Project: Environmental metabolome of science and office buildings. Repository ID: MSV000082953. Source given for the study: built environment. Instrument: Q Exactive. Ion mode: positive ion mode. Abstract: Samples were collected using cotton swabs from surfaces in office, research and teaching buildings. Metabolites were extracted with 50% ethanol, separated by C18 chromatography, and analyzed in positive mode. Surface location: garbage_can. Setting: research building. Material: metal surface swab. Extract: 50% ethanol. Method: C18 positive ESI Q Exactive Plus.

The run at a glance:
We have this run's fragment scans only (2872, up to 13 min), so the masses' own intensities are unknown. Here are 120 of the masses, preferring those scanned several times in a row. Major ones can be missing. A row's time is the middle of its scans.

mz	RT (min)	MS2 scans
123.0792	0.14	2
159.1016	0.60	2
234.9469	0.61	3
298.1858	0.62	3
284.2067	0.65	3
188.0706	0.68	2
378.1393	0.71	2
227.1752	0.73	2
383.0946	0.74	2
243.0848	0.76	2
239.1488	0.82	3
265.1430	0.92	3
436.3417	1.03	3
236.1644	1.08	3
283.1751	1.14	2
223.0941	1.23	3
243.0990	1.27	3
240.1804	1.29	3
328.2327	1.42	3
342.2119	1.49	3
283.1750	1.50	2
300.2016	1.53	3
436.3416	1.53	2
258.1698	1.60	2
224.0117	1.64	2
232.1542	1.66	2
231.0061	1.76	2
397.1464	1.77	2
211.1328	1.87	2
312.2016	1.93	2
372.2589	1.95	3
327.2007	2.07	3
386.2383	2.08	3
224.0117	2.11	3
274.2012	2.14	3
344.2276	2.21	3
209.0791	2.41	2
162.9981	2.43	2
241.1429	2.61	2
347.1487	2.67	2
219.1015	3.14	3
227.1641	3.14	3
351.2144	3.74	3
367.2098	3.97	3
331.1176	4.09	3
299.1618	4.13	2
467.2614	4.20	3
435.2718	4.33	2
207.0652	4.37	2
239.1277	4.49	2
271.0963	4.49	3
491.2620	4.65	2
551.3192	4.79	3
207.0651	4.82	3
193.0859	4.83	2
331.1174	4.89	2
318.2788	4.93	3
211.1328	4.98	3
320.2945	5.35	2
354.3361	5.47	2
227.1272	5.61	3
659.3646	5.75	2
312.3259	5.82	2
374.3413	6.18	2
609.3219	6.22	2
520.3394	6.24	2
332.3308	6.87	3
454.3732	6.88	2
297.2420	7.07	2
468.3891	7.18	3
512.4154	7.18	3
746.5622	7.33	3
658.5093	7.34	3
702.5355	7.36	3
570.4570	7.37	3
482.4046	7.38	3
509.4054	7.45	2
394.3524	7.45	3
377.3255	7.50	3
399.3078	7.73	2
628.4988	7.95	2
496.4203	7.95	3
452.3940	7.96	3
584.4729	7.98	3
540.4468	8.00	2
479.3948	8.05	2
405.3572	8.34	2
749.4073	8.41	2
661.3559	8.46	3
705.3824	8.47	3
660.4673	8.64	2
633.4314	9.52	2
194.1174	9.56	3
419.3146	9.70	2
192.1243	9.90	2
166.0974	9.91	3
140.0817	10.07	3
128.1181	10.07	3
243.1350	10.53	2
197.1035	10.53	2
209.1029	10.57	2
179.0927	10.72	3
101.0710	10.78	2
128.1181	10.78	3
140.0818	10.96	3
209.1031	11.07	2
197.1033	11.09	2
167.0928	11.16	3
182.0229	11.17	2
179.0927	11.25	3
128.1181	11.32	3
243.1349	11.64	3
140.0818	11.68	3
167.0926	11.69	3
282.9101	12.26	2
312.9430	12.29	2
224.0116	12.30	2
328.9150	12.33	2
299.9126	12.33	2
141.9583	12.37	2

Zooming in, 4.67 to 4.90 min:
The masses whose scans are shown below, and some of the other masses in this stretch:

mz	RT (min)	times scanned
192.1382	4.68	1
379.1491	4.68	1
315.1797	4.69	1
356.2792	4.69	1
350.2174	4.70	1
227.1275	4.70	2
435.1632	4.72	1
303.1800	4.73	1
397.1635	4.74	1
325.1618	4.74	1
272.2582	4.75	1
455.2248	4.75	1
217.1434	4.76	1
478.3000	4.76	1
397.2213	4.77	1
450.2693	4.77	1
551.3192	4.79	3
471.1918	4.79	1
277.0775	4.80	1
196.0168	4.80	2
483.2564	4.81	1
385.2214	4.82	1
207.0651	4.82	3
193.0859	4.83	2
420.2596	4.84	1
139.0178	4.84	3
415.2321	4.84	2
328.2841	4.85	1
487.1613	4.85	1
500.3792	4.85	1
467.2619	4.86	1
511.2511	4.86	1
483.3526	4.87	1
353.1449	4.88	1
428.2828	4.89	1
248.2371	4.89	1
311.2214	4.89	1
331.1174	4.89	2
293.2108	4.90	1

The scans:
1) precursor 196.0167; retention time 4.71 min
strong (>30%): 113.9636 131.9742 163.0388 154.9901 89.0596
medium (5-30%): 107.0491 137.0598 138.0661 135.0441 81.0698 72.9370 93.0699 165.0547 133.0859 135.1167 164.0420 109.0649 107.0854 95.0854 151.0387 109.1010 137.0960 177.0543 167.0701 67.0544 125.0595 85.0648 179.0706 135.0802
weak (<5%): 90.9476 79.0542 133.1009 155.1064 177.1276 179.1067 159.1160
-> Reads as iron adduct ion (FeC6H10N3O+). Estimated probability 0.60.

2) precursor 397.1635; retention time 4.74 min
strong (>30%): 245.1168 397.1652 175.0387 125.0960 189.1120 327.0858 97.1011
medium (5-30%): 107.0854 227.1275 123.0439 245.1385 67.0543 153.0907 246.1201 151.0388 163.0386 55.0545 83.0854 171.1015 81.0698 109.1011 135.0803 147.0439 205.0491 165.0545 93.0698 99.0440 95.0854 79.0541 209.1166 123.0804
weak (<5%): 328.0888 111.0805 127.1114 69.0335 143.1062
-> Tentative composition C23H25O6+. Estimated probability 0.56.
Assigned peaks:
  m/z 55.0545 C4H7+
  m/z 67.0543 C5H7+
  m/z 69.0335 C4H5O+
  m/z 79.0541 C6H7+
  m/z 81.0698 C6H9+
  m/z 83.0854 C6H11+
  m/z 93.0698 C7H9+
  m/z 95.0854 C7H11+
  m/z 97.1011 C7H13+
  m/z 99.0440 C5H7O2+
  m/z 107.0854 C8H11+
  m/z 109.1011 C8H13+
  m/z 111.0805 C7H11O+
  m/z 123.0439 C7H7O2+
  m/z 123.0804 C8H11O+
  m/z 125.0960 C8H13O+
  m/z 127.1114 C8H15O+
  m/z 135.0803 C9H11O+
  m/z 143.1062 C8H15O2+
  m/z 147.0439 C9H7O2+
  m/z 151.0388 C8H7O3+
  m/z 153.0907 C9H13O2+
  m/z 163.0386 C9H7O3+
  m/z 165.0545 C9H9O3+
  m/z 171.1015 C9H15O3+
  m/z 175.0387 C10H7O3+
  m/z 189.1120 C9H17O4+
  m/z 205.0491 C11H9O4+ (C12H16O2 lost)
  m/z 209.1166 C12H17O3+ (C11H8O3 lost)
  m/z 227.1275 C12H19O4+ (C11H6O2 lost)
  m/z 245.1168 C15H17O3+ (C8H8O3 lost)
  m/z 327.0858 C18H15O6+ (C5H10 lost)
  m/z 397.1652 C23H25O6+ precursor

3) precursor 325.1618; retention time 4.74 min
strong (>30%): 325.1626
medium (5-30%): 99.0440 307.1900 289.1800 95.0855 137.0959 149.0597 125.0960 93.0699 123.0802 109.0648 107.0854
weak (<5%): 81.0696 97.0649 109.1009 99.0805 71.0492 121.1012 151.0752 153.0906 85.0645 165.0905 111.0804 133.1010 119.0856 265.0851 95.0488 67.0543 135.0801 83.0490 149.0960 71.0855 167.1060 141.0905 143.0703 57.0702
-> Tentative composition C15H26NaO6+. Estimated probability 0.56.
Assigned peaks:
  m/z 57.0702 C4H9+
  m/z 67.0543 C5H7+
  m/z 71.0492 C4H7O+
  m/z 71.0855 C5H11+
  m/z 81.0696 C6H9+
  m/z 83.0490 C5H7O+
  m/z 85.0645 C5H9O+
  m/z 93.0699 C7H9+
  m/z 95.0488 C6H7O+
  m/z 95.0855 C7H11+
  m/z 97.0649 C6H9O+
  m/z 99.0440 C5H7O2+
  m/z 99.0805 C6H11O+
  m/z 107.0854 C8H11+
  m/z 109.0648 C7H9O+
  m/z 109.1009 C8H13+
  m/z 111.0804 C7H11O+
  m/z 119.0856 C9H11+
  m/z 121.1012 C9H13+
  m/z 123.0802 C8H11O+
  m/z 125.0960 C8H13O+
  m/z 133.1010 C10H13+
  m/z 135.0801 C9H11O+
  m/z 137.0959 C9H13O+ (C6H13NaO5 lost)
  m/z 141.0905 C8H13O2+ (C7H13NaO4 lost)
  m/z 143.0703 C7H11O3+ (C8H15NaO3 lost)
  m/z 149.0597 C9H9O2+
  m/z 149.0960 C10H13O+
  m/z 151.0752 C9H11O2+
  m/z 153.0906 C9H13O2+ (C6H13NaO4 lost)
  m/z 165.0905 C10H13O2+
  m/z 167.1060 C10H15O2+ (C5H11NaO4 lost)
  m/z 325.1626 C15H26NaO6+ precursor

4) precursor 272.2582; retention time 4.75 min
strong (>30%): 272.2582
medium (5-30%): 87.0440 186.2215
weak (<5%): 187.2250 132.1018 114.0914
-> [M]+ of C16H34NO2; probably 3-carboxypropyl-decyl-dimethylazanium, CCCCCCCCCC[N+](C)(C)CCCC(=O)O or a near isomer. Estimated probability 0.76. Class: Fatty Acyls.
Assigned peaks:
  m/z 87.0440 C4H7O2+ (C12H27N lost)
  m/z 132.1018 C6H14NO2+ (C10H20 lost)
  m/z 186.2215 C12H28N+ (C4H6O2 lost)
  m/z 272.2582 C16H34NO2+ precursor

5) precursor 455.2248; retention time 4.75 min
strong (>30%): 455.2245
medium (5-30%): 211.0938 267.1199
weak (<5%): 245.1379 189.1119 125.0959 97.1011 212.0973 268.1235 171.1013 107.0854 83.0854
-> Tentative composition C21H36NaO9+.
Assigned peaks:
  m/z 97.1011 C7H13+
  m/z 125.0959 C8H13O+
  m/z 171.1013 C9H15O3+
  m/z 189.1119 C9H17O4+
  m/z 211.0938 C9H16NaO4+
  m/z 245.1379 C12H21O5+
  m/z 267.1199 C12H20NaO5+ (C9H16O4 lost)
  m/z 455.2245 C21H36NaO9+ precursor

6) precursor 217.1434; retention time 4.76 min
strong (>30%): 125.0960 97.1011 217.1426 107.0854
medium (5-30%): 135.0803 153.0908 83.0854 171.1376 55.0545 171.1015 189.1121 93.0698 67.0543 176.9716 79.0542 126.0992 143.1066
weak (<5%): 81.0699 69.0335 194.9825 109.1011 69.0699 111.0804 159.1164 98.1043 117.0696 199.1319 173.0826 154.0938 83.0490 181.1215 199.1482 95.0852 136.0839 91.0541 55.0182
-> [M+H]+ of C11H20O4; best candidate, uncertain: azelaic acid monoethyl ester, CCOC(=O)CCCCCCCC(=O)O. Estimated probability 0.55.
Ranked candidates for C11H20O4 [M+H]+:
  0.55 azelaic acid monoethyl ester, CCOC(=O)CCCCCCCC(=O)O
  0.03 Undecanedioic acid, O=C(O)CCCCCCCCCC(=O)O
  0.42 not listed
Assigned peaks:
  m/z 55.0545 C4H7+ (C7H14O4 lost)
  m/z 67.0543 C5H7+ (C6H14O4 lost)
  m/z 69.0335 C4H5O+ (C7H16O3 lost)
  m/z 79.0542 C6H7+
  m/z 81.0699 C6H9+ (C5H12O4 lost)
  m/z 83.0854 C6H11+ (C5H10O4 lost)
  m/z 93.0698 C7H9+
  m/z 97.1011 C7H13+ (C4H8O4 lost)
  m/z 107.0854 C8H11+
  m/z 125.0960 C8H13O+ (C3H8O3 lost)
  m/z 135.0803 C9H11O+
  m/z 143.1066 C8H15O2+ (C3H6O2 lost)
  m/z 153.0908 C9H13O2+
  m/z 171.1015 C9H15O3+ (C2H6O lost)
  m/z 171.1376 C10H19O2+ (CH2O2 lost)
  m/z 189.1121 C9H17O4+ (C2H4 lost)
  m/z 217.1426 C11H21O4+ precursor

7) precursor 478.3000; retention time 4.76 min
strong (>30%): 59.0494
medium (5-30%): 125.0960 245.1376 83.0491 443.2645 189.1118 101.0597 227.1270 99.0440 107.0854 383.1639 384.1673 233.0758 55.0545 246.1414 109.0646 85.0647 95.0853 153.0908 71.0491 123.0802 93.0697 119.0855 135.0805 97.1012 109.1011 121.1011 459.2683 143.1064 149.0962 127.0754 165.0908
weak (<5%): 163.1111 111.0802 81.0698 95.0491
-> C23H44NO9+; most likely C23H40O9 as [M+NH4]+. No structure assigned. Estimated probability 0.86.
Assigned peaks:
  m/z 55.0545 C4H7+
  m/z 59.0494 C3H7O+
  m/z 71.0491 C4H7O+
  m/z 81.0698 C6H9+
  m/z 83.0491 C5H7O+
  m/z 85.0647 C5H9O+
  m/z 93.0697 C7H9+
  m/z 95.0491 C6H7O+
  m/z 95.0853 C7H11+
  m/z 97.1012 C7H13+
  m/z 99.0440 C5H7O2+
  m/z 101.0597 C5H9O2+
  m/z 107.0854 C8H11+
  m/z 109.0646 C7H9O+
  m/z 109.1011 C8H13+
  m/z 111.0802 C7H11O+
  m/z 119.0855 C9H11+
  m/z 121.1011 C9H13+
  m/z 123.0802 C8H11O+
  m/z 125.0960 C8H13O+
  m/z 127.0754 C7H11O2+
  m/z 135.0805 C9H11O+
  m/z 143.1064 C8H15O2+
  m/z 149.0962 C10H13O+
  m/z 153.0908 C9H13O2+
  m/z 163.1111 C11H15O+
  m/z 165.0908 C10H13O2+
  m/z 189.1118 C9H17O4+
  m/z 227.1270 C12H19O4+
  m/z 245.1376 C12H21O5+
  m/z 443.2645 C23H39O8+ (H2O + NH3 lost)

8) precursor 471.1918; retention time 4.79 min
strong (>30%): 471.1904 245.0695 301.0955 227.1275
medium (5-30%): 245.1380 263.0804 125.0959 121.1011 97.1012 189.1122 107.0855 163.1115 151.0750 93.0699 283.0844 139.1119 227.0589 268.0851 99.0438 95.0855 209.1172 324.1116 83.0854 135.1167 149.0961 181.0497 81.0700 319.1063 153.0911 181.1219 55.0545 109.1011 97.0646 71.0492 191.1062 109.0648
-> Fragments with one fitting formula: 163.1115 C11H15O+, 153.0911 C9H13O2+, 149.0961 C10H13O+, 139.1119 C9H15O+, 135.1167 C10H15+, 125.0959 C8H13O+, 121.1011 C9H13+, 109.1011 C8H13+, 109.0648 C7H9O+, 107.0855 C8H11+, 99.0438 C5H7O2+, 97.1012 C7H13+, 97.0646 C6H9O+, 95.0855 C7H11+, 93.0699 C7H9+, 83.0854 C6H11+, 81.0700 C6H9+, 71.0492 C4H7O+, 55.0545 C4H7+. Tentative formulas, best first: C25H28FN2O6+, score 0.20.

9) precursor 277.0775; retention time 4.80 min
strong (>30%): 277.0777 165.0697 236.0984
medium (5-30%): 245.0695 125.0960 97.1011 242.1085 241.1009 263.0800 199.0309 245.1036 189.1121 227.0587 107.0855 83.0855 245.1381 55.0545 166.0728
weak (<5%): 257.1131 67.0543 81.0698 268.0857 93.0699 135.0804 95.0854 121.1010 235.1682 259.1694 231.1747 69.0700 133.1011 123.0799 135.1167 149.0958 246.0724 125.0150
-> The ion is C19H14Cl+.

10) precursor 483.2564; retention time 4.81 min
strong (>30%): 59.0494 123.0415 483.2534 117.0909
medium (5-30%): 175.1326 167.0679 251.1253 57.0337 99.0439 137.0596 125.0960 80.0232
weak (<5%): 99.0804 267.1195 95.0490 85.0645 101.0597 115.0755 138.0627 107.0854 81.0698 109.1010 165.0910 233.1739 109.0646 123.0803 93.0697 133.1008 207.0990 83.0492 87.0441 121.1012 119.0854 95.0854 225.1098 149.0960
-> Appears at about the same time as scan 7, and together they fit one molecule, C23H40O9, as [M+NH4]+ there and [M+Na]+ here. The ion is then C23H40NaO9+.
Assigned peaks:
  m/z 57.0337 C3H5O+
  m/z 59.0494 C3H7O+
  m/z 85.0645 C5H9O+
  m/z 95.0490 C6H7O+
  m/z 99.0439 C5H7O2+
  m/z 99.0804 C6H11O+
  m/z 101.0597 C5H9O2+
  m/z 117.0909 C6H13O2+
  m/z 123.0415 C5H8NaO2+
  m/z 125.0960 C8H13O+
  m/z 137.0596 C8H9O2+
  m/z 167.0679 C7H12NaO3+
  m/z 175.1326 C9H19O3+
  m/z 251.1253 C12H20NaO4+
  m/z 267.1195 C12H20NaO5+
  m/z 483.2534 C23H40NaO9+ precursor

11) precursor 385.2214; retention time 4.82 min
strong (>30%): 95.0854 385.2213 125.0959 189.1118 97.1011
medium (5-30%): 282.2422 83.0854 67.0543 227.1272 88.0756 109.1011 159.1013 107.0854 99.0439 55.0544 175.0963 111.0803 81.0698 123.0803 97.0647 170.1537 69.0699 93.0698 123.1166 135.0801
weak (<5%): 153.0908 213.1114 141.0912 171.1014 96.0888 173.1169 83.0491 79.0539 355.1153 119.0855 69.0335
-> Tentative composition C20H33O7+. This ion alone may not settle the call. Estimated probability 0.87.
Assigned peaks:
  m/z 55.0544 C4H7+
  m/z 67.0543 C5H7+
  m/z 69.0699 C5H9+
  m/z 81.0698 C6H9+
  m/z 83.0854 C6H11+
  m/z 93.0698 C7H9+
  m/z 95.0854 C7H11+
  m/z 97.0647 C6H9O+
  m/z 97.1011 C7H13+
  m/z 99.0439 C5H7O2+
  m/z 107.0854 C8H11+
  m/z 109.1011 C8H13+
  m/z 111.0803 C7H11O+
  m/z 123.0803 C8H11O+
  m/z 123.1166 C9H15+
  m/z 125.0959 C8H13O+
  m/z 135.0801 C9H11O+
  m/z 141.0912 C8H13O2+
  m/z 153.0908 C9H13O2+
  m/z 159.1013 C8H15O3+
  m/z 171.1014 C9H15O3+
  m/z 175.0963 C8H15O4+
  m/z 189.1118 C9H17O4+ (C11H16O3 lost)
  m/z 213.1114 C11H17O4+ (C9H16O3 lost)
  m/z 227.1272 C12H19O4+ (C8H14O3 lost)
  m/z 385.2213 C20H33O7+ precursor

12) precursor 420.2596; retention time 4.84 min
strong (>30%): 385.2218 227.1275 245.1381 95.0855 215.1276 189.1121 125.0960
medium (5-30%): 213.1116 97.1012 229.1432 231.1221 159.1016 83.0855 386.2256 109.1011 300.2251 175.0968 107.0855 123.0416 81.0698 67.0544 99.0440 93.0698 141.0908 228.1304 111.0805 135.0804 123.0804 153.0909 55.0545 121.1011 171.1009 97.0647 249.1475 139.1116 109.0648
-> Tentative composition C20H38NO8+.
Assigned peaks:
  m/z 55.0545 C4H7+
  m/z 67.0544 C5H7+
  m/z 81.0698 C6H9+
  m/z 83.0855 C6H11+
  m/z 93.0698 C7H9+
  m/z 95.0855 C7H11+
  m/z 97.0647 C6H9O+
  m/z 97.1012 C7H13+
  m/z 99.0440 C5H7O2+
  m/z 107.0855 C8H11+
  m/z 109.0648 C7H9O+
  m/z 109.1011 C8H13+
  m/z 111.0805 C7H11O+
  m/z 121.1011 C9H13+
  m/z 123.0804 C8H11O+
  m/z 125.0960 C8H13O+
  m/z 135.0804 C9H11O+
  m/z 139.1116 C9H15O+
  m/z 141.0908 C8H13O2+
  m/z 153.0909 C9H13O2+
  m/z 159.1016 C8H15O3+
  m/z 171.1009 C9H15O3+
  m/z 175.0968 C8H15O4+
  m/z 189.1121 C9H17O4+
  m/z 213.1116 C11H17O4+
  m/z 215.1276 C11H19O4+
  m/z 227.1275 C12H19O4+ (C8H19NO4 lost)
  m/z 229.1432 C12H21O4+ (C8H17NO4 lost)
  m/z 231.1221 C11H19O5+ (C9H19NO3 lost)
  m/z 245.1381 C12H21O5+ (C8H17NO3 lost)
  m/z 385.2218 C20H33O7+ (H2O + NH3 lost)

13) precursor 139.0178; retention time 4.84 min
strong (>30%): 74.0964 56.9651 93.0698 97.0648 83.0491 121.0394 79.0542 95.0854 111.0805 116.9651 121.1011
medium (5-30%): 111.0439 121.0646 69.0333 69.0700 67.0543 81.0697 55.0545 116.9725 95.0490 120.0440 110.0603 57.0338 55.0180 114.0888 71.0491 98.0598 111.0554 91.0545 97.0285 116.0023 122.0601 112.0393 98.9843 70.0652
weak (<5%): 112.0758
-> Fragments with one fitting formula: 57.0338 C3H5O+, 55.0545 C4H7+.

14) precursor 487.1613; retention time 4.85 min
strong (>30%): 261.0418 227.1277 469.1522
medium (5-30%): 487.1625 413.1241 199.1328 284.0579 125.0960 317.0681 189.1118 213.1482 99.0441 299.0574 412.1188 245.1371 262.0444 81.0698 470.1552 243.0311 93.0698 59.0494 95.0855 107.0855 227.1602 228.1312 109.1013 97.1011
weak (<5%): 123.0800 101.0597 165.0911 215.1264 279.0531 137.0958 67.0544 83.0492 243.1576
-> Fragments with one fitting formula: 125.0960 C8H13O+, 109.1013 C8H13+, 107.0855 C8H11+, 99.0441 C5H7O2+, 97.1011 C7H13+, 95.0855 C7H11+, 93.0698 C7H9+, 81.0698 C6H9+, 59.0494 C3H7O+. Tentative formulas, best first: C21H28N4NaO6S+, score 0.29.

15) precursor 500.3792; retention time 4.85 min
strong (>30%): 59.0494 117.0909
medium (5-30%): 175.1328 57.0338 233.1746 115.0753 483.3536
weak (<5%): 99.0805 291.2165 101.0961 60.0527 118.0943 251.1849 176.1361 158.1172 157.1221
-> Likely PPG (8), CC(O)COC(C)COC(C)COC(C)COC(C)COC(C)COC(C)COC(C)CO (C24H50O9, [M+NH4]+). Estimated probability 0.72. Class: Organooxygen compounds.
Ranked candidates for C24H50O9 [M+NH4]+:
  0.72 PPG (8), CC(O)COC(C)COC(C)COC(C)COC(C)COC(C)COC(C)COC(C)CO
  0.06 CC(O)COC(C)COC(C)COC(C)COCC(C)OCC(C)OCC(C)OCC(C)O
  0.22 not listed
Assigned peaks:
  m/z 57.0338 C3H5O+
  m/z 59.0494 C3H7O+
  m/z 115.0753 C6H11O2+
  m/z 117.0909 C6H13O2+
  m/z 175.1328 C9H19O3+
  m/z 233.1746 C12H25O4+
  m/z 483.3536 C24H51O9+ (NH3 lost)

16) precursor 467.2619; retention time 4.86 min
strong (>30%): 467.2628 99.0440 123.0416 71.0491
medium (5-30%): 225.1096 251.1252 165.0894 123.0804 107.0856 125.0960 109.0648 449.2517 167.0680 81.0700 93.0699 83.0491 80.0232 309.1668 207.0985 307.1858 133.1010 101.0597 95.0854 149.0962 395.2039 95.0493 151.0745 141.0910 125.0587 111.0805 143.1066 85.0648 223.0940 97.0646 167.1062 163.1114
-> Neutral losses: H2O to 449.2517. Fragments with one fitting formula: 163.1114 C11H15O+, 149.0962 C10H13O+, 143.1066 C8H15O2+, 141.0910 C8H13O2+, 133.1010 C10H13+, 125.0960 C8H13O+, 123.0804 C8H11O+, 111.0805 C7H11O+, 109.0648 C7H9O+, 107.0856 C8H11+, 101.0597 C5H9O2+, 99.0440 C5H7O2+, 97.0646 C6H9O+, 95.0854 C7H11+, 95.0493 C6H7O+, 93.0699 C7H9+, 85.0648 C5H9O+, 83.0491 C5H7O+, 81.0700 C6H9+, 71.0491 C4H7O+.

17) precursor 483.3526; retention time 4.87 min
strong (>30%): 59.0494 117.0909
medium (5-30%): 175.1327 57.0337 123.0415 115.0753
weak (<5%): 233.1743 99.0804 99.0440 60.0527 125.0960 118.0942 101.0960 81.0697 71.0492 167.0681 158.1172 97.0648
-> Comes out with scan 15, and the two masses fit one molecule, C24H50O9, as [M+NH4]+ there and [M+H]+ here. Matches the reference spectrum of PPG (8). Formula C24H50O9, ion [M+H]+, structure CC(O)COC(C)COC(C)COC(C)COC(C)COC(C)COC(C)COC(C)CO. Compound class: Organooxygen compounds.
Assigned peaks:
  m/z 57.0337 C3H5O+
  m/z 59.0494 C3H7O+
  m/z 99.0804 C6H11O+
  m/z 101.0960 C6H13O+
  m/z 115.0753 C6H11O2+
  m/z 117.0909 C6H13O2+
  m/z 175.1327 C9H19O3+
  m/z 233.1743 C12H25O4+

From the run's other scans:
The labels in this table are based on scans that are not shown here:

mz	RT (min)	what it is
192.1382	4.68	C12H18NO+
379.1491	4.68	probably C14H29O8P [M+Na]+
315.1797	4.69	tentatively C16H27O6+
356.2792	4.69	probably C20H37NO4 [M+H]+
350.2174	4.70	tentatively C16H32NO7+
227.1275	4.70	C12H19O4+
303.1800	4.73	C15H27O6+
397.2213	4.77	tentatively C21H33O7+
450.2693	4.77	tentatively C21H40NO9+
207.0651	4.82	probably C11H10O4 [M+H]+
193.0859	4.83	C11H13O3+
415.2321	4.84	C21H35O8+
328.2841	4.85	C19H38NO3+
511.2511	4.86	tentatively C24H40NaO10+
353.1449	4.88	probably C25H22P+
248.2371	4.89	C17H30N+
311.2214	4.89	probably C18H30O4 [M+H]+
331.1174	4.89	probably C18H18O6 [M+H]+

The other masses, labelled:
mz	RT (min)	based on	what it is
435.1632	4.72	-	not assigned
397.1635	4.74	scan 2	tentatively C23H25O6+
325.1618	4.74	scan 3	tentatively C15H26NaO6+
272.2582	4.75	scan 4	likely 3-carboxypropyl-decyl-dimethylazanium or an isomer, C16H34NO2 [M]+, usually a lab contaminant
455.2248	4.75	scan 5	tentatively C21H36NaO9+
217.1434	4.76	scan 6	tentatively azelaic acid monoethyl ester, C11H20O4 [M+H]+
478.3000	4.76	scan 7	probably C23H40O9 [M+NH4]+
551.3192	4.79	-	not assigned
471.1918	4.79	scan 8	not assigned
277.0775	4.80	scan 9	probably C19H14Cl+
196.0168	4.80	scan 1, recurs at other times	probably an iron adduct ion (perhaps background, or a peak's tail)
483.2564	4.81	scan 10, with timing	probably [M+Na]+ of the molecule that gives 478.3000 (C23H40O9)
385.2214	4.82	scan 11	tentatively C20H33O7+
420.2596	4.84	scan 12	tentatively C20H38NO8+
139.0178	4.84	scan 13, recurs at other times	not assigned (perhaps background, or a peak's tail)
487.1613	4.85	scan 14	not assigned
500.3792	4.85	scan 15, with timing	probably [M+NH4]+ of the molecule that gives 483.3526 (putatively PPG (8)), usually a lab contaminant
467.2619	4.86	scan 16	not assigned
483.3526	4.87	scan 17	putatively PPG (8), C24H50O9 [M+H]+, usually a lab contaminant
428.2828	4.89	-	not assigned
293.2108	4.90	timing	probably [M+H-H2O]+ of the molecule that gives 311.2214 (C18H30O4)

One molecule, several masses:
- At 4.76 min, 2 masses probably come from one molecule, C23H40O9: 478.3000 [M+NH4]+ and 483.2564 [M+Na]+.
- At 4.87 min, 2 masses probably come from one molecule, putatively PPG (8) (C24H50O9), usually a lab contaminant: 483.3526 [M+H]+ and 500.3792 [M+NH4]+.
- At 4.89 min, 2 masses probably come from one molecule, C18H30O4: 311.2214 [M+H]+ and 293.2108 [M+H-H2O]+.